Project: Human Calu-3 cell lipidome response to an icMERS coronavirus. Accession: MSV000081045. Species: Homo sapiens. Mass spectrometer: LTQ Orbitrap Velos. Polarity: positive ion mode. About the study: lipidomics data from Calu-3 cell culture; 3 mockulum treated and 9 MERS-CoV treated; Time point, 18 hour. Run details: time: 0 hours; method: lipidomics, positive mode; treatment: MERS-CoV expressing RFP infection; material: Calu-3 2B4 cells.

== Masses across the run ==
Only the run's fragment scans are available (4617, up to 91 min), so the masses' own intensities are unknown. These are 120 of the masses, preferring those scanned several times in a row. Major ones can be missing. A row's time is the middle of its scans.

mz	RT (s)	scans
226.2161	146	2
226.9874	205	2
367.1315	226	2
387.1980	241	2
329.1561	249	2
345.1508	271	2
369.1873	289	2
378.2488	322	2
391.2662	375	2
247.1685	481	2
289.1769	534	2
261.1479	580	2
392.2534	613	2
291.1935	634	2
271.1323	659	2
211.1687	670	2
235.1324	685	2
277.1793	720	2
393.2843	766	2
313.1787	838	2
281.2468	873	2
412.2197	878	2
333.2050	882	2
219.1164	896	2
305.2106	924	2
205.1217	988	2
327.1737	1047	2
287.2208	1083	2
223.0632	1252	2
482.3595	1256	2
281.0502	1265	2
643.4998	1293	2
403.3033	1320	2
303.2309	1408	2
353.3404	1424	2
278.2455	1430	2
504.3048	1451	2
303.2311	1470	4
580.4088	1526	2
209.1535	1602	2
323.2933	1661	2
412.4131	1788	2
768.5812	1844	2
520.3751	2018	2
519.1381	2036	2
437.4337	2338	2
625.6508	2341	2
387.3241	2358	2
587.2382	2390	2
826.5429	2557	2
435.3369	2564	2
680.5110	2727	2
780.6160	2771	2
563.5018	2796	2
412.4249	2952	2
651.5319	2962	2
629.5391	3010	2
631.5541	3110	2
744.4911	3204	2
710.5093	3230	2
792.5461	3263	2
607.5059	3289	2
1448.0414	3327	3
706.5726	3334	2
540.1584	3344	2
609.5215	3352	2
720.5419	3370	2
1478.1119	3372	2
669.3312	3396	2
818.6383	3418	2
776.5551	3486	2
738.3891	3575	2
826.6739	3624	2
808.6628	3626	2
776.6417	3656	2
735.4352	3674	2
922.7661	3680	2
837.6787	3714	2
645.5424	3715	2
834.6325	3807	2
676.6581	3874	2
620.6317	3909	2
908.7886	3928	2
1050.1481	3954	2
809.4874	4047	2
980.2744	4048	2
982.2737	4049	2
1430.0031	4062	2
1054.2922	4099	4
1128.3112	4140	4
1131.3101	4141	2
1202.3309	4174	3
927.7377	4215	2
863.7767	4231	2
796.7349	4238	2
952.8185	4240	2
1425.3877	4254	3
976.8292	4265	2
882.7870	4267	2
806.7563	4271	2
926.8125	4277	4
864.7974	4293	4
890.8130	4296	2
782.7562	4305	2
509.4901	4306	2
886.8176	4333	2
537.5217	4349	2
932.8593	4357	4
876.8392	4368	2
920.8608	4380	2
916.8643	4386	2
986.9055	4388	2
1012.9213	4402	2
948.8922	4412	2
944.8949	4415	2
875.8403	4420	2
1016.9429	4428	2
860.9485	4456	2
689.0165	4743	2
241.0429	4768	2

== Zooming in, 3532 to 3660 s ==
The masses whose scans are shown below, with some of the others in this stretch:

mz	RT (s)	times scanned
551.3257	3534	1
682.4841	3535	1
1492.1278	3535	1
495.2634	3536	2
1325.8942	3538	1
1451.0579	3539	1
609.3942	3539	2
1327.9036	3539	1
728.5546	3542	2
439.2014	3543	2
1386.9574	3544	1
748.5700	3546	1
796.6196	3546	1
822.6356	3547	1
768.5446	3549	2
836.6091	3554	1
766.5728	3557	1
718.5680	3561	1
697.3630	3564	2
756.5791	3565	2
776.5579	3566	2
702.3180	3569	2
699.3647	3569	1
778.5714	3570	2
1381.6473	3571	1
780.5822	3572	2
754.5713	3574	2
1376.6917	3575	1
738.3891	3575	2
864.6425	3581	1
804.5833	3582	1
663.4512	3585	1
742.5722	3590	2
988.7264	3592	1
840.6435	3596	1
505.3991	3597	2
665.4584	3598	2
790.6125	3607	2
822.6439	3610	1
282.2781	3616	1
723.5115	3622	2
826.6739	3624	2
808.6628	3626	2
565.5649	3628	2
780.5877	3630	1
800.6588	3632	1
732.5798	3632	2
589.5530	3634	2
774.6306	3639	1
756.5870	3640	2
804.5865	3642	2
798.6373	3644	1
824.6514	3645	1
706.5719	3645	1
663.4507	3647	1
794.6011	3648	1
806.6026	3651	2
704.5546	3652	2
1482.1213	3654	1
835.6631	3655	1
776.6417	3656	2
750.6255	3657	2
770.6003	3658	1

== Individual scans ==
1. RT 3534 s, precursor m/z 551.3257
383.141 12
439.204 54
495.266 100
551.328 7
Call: C34H48O4P+; most likely C34H47O4P as [M+H]+. No structure assigned.
Assigned peaks:
551.328: precursor
495.266: C30H40O4P+
439.204: C26H32O4P+
383.141: C22H24O4P+
Candidates for C34H47O4P [M+H]+, with the chance of each:
bis(2,4-ditert-butylphenyl) phenyl phosphate, CC(C)(C)c1ccc(OP(=O)(Oc2ccccc2)Oc2ccc(C(C)(C)C)cc2C(C)(C)C)c(C(C)(C)C)c1 28%
CC(C)(C)c1ccc(OP(=O)(Oc2ccc(C(C)(C)C)cc2)Oc2ccc(C(C)(C)C)cc2C(C)(C)C)cc1 (in silico) 3%
something else 69%

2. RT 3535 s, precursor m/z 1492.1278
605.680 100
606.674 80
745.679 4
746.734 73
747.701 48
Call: Ion formula probably C82H161N2O16P2+. This ion alone may not settle the call. Much of the strong signal is not assigned to this ion.

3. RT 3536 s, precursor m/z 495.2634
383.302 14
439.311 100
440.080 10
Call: The ion is C30H40O4P+. This scan alone may not settle the call. Much of the strong signal is not assigned to this ion.

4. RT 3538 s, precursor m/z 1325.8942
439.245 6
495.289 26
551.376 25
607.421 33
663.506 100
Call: Ion formula probably C84H127O8P2+. This ion alone may not settle the call. Much of the strong signal is not assigned to this ion.

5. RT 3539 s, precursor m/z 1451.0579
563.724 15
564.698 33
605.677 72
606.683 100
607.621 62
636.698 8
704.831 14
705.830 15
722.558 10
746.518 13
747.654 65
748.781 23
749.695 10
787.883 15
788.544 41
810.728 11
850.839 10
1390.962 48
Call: Ion formula probably C79H154NO17P2+. This scan alone may not settle the call. Much of the strong signal is not assigned to this ion.

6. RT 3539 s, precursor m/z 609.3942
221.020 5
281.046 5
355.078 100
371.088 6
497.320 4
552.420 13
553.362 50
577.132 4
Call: Ion formula probably C38H56O4P+. What was isolated is the M+2 isotope of that ion.

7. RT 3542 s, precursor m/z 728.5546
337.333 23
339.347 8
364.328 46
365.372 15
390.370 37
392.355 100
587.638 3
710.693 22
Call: Ion formula probably C41H79NO7P+. This scan alone may not settle the call.

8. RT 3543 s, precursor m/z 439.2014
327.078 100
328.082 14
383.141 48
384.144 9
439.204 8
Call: C26H32O4P+; most likely C26H31O4P as [M+H]+. No structure assigned.
Assigned peaks:
439.204: precursor
383.141: C22H24O4P+
327.078: C18H16O4P+

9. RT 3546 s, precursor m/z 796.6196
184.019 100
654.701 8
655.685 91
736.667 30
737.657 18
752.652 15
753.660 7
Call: Ion formula probably C46H87NO7P+. This scan alone may not settle the call. Much of the strong signal is not assigned to this ion.

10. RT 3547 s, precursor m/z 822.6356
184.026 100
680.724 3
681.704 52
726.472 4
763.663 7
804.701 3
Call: Ion formula probably C48H89NO7P+. This scan alone may not settle the call. Much of the strong signal is not assigned to this ion.

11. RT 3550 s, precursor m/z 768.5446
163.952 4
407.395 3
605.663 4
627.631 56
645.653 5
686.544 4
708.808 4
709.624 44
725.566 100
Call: The ion is C41H80NNaO8P+. This scan alone may not settle the call. Much of the strong signal is not assigned to this ion.

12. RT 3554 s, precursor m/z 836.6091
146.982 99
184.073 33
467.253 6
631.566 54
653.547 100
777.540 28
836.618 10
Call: C46H88NNaO8P+; most likely C46H88NO8P as [M+Na]+. No structure assigned. Likely class: Glycerophospholipids. This scan alone may not settle the call.
Assigned peaks:
836.618: precursor
777.540: C43H79NaO8P+
467.253: C23H41NaO6P+
146.982: C2H5NaO4P+

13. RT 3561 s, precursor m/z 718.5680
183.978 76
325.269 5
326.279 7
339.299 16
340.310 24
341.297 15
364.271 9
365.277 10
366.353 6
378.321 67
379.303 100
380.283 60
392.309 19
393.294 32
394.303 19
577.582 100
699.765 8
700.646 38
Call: Ion formula probably C40H81NO7P+. This scan alone may not settle the call.

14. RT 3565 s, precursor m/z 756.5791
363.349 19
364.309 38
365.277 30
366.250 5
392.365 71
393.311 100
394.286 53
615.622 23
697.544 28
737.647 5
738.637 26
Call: Ion formula probably C43H81NO7P+. What was isolated is the M+2 isotope of that ion.

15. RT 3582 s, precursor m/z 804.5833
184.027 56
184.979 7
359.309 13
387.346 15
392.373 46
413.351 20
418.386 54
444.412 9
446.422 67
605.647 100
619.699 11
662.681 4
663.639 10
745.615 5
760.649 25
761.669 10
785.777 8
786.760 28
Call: The ion is C47H83NO7P+. This scan alone may not settle the call.

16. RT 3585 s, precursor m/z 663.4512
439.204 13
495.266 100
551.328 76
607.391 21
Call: Likely Tris(2,4-di-tert-butylphenyl)phosphate, CC(C)(C)c1ccc(OP(=O)(Oc2ccc(C(C)(C)C)cc2C(C)(C)C)Oc2ccc(C(C)(C)C)cc2C(C)(C)C)c(C(C)(C)C)c1 or a close isomer (C42H63O4P, [M+H]+).
Assigned peaks:
607.391: C38H56O4P+
551.328: C34H48O4P+
495.266: C30H40O4P+
439.204: C26H32O4P+
Candidates for C42H63O4P [M+H]+, with the chance of each:
Tris(2,4-di-tert-butylphenyl)phosphate, CC(C)(C)c1ccc(OP(=O)(Oc2ccc(C(C)(C)C)cc2C(C)(C)C)Oc2ccc(C(C)(C)C)cc2C(C)(C)C)c(C(C)(C)C)c1 40%
tris(3,5-ditert-butylphenyl) phosphate, CC(C)(C)c1cc(OP(=O)(Oc2cc(C(C)(C)C)cc(C(C)(C)C)c2)Oc2cc(C(C)(C)C)cc(C(C)(C)C)c2)cc(C(C)(C)C)c1 4%
something else 56%

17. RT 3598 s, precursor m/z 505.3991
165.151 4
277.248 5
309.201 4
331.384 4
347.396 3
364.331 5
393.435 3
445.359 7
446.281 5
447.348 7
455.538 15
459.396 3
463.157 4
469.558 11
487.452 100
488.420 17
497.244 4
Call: Ion formula probably C30H53N2O4+. This scan alone may not settle the call.

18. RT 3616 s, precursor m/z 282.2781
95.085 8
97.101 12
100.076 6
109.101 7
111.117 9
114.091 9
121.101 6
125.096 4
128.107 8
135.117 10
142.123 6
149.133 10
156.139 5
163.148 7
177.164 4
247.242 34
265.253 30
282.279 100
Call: A weak lead: FA 18:1 amide, C18H35NO, [M+H]+.
Assigned peaks:
282.279: precursor
265.253: C18H33O+
247.242: C18H31+
156.139: C9H18NO+
149.133: C11H17+
142.123: C8H16NO+
135.117: C10H15+
128.107: C7H14NO+
125.096: C8H13O+
121.101: C9H13+
114.091: C6H12NO+
111.117: C8H15+
109.101: C8H13+
100.076: C5H10NO+
97.101: C7H13+
95.085: C7H11+

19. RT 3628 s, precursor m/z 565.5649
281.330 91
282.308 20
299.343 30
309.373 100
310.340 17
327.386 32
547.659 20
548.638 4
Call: The ion is C36H73N2O2+. This scan alone may not settle the call. Much of the strong signal is not assigned to this ion.

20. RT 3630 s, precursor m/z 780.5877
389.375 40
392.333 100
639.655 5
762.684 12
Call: Ion formula probably C45H83NO7P+.
Assigned peaks:
392.333: C28H42N+

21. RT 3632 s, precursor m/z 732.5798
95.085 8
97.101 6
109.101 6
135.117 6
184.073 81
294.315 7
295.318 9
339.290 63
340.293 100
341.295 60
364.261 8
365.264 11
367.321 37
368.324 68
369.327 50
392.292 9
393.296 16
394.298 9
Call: Small ions: 135.117 C10H15+, 109.101 C8H13+, 97.101 C7H13+, 95.085 C7H11+.

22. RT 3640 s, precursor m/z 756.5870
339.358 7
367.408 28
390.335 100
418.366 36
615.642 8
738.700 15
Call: The ion is C43H83NO7P+. This scan alone may not settle the call.

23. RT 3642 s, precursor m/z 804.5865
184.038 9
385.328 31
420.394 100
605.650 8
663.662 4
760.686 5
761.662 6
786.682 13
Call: The ion is C47H83NO7P+. This scan alone may not settle the call.

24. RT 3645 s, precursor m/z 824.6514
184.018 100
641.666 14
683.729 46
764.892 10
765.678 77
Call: Ion formula probably C48H91NO7P+.

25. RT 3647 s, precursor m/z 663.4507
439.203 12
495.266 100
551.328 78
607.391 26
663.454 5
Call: Likely Tris(2,4-di-tert-butylphenyl)phosphate, CC(C)(C)c1ccc(OP(=O)(Oc2ccc(C(C)(C)C)cc2C(C)(C)C)Oc2ccc(C(C)(C)C)cc2C(C)(C)C)c(C(C)(C)C)c1 or a close isomer (C42H63O4P, [M+H]+). Likely class: Organic phosphoric acids and derivatives.
Assigned peaks:
663.454: precursor
607.391: C38H56O4P+
551.328: C34H48O4P+
495.266: C30H40O4P+
439.203: C26H32O4P+
Candidates for C42H63O4P [M+H]+, with the chance of each:
Tris(2,4-di-tert-butylphenyl)phosphate, CC(C)(C)c1ccc(OP(=O)(Oc2ccc(C(C)(C)C)cc2C(C)(C)C)Oc2ccc(C(C)(C)C)cc2C(C)(C)C)c(C(C)(C)C)c1 40%
tris(3,5-ditert-butylphenyl) phosphate, CC(C)(C)c1cc(OP(=O)(Oc2cc(C(C)(C)C)cc(C(C)(C)C)c2)Oc2cc(C(C)(C)C)cc(C(C)(C)C)c2)cc(C(C)(C)C)c1 4%
something else 56%

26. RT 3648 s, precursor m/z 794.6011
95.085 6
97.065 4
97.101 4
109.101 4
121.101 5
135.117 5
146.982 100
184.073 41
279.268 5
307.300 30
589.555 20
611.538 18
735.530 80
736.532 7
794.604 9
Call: A weak lead: PC O-36:2, C44H86NO7P, [M+Na]+.
Assigned peaks:
794.604: precursor
735.530: C41H77NaO7P+
307.300: C21H39O+
279.268: C19H35O+
146.982: C2H5NaO4P+
135.117: C10H15+
121.101: C9H13+
109.101: C8H13+
95.085: C7H11+

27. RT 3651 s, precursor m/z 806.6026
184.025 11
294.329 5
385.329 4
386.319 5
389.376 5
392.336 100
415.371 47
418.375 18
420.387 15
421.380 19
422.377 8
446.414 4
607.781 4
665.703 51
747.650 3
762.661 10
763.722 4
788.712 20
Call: Ion formula probably C47H85NO7P+.

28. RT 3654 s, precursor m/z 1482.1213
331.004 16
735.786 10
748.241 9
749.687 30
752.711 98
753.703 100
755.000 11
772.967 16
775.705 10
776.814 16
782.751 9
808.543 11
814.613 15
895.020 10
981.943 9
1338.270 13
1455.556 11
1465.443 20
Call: Ion formula probably C82H160N2NaO14P2+. This ion alone may not settle the call. Much of the strong signal is not assigned to this ion.

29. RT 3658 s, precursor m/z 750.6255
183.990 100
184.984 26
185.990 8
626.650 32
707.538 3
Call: Ion formula probably C42H87NO7P+. What was isolated is the M+2 isotope of that ion.

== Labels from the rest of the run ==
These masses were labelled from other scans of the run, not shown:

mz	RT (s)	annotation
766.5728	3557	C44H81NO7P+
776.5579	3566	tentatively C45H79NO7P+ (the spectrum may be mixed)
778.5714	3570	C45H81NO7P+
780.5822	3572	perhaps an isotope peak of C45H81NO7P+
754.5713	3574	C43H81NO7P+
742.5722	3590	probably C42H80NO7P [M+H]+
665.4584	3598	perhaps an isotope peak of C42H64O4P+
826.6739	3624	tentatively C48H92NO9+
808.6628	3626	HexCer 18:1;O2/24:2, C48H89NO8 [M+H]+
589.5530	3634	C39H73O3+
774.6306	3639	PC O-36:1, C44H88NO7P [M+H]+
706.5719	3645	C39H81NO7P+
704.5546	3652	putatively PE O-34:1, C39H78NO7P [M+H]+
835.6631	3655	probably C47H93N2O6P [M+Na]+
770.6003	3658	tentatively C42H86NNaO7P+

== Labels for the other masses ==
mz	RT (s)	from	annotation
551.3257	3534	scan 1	probably C34H47O4P [M+H]+
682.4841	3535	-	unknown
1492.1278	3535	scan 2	tentatively C82H161N2O16P2+ (the spectrum may be mixed)
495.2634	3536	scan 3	probably C30H40O4P+ (the spectrum may be mixed)
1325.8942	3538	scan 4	tentatively C84H127O8P2+ (the spectrum may be mixed)
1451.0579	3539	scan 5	tentatively C79H154NO17P2+ (the spectrum may be mixed)
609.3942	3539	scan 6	perhaps an isotope peak of C38H56O4P+
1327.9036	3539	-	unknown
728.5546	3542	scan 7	tentatively C41H79NO7P+
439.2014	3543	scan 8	probably C26H31O4P [M+H]+
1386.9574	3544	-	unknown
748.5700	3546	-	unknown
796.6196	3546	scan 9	tentatively C46H87NO7P+ (the spectrum may be mixed)
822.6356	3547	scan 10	tentatively C48H89NO7P+ (the spectrum may be mixed)
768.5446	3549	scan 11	probably C41H80NNaO8P+ (the spectrum may be mixed)
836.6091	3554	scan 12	probably C46H88NO8P [M+Na]+
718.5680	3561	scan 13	tentatively C40H81NO7P+
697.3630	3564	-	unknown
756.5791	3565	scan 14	perhaps an isotope peak of C43H81NO7P+
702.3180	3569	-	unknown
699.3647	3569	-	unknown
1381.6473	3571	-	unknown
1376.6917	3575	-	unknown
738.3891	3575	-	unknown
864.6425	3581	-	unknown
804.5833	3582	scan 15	probably C47H83NO7P+
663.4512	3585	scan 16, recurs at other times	likely Tris(2,4-di-tert-butylphenyl)phosphate or an isomer, C42H63O4P [M+H]+, usually a lab contaminant (perhaps background, or a peak's tail)
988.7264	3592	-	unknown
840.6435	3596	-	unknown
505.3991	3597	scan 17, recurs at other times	tentatively C30H53N2O4+ (perhaps background, or a peak's tail)
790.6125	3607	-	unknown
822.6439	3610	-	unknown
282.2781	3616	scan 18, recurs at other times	tentatively FA 18:1 amide, C18H35NO [M+H]+, usually a lab contaminant (perhaps background, or a peak's tail)
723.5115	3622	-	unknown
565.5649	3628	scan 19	probably C36H73N2O2+ (the spectrum may be mixed)
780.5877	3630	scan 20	tentatively C45H83NO7P+
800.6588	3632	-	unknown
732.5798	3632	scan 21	unknown
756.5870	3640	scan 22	probably C43H83NO7P+
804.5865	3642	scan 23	probably C47H83NO7P+
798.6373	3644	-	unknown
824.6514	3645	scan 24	tentatively C48H91NO7P+
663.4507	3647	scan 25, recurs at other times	likely Tris(2,4-di-tert-butylphenyl)phosphate or an isomer, C42H63O4P [M+H]+, usually a lab contaminant (perhaps background, or a peak's tail)
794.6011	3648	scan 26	tentatively PC O-36:2, C44H86NO7P [M+Na]+
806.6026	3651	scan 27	tentatively C47H85NO7P+
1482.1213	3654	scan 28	tentatively C82H160N2NaO14P2+ (the spectrum may be mixed)
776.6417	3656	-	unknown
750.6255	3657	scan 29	perhaps an isotope peak of C42H87NO7P+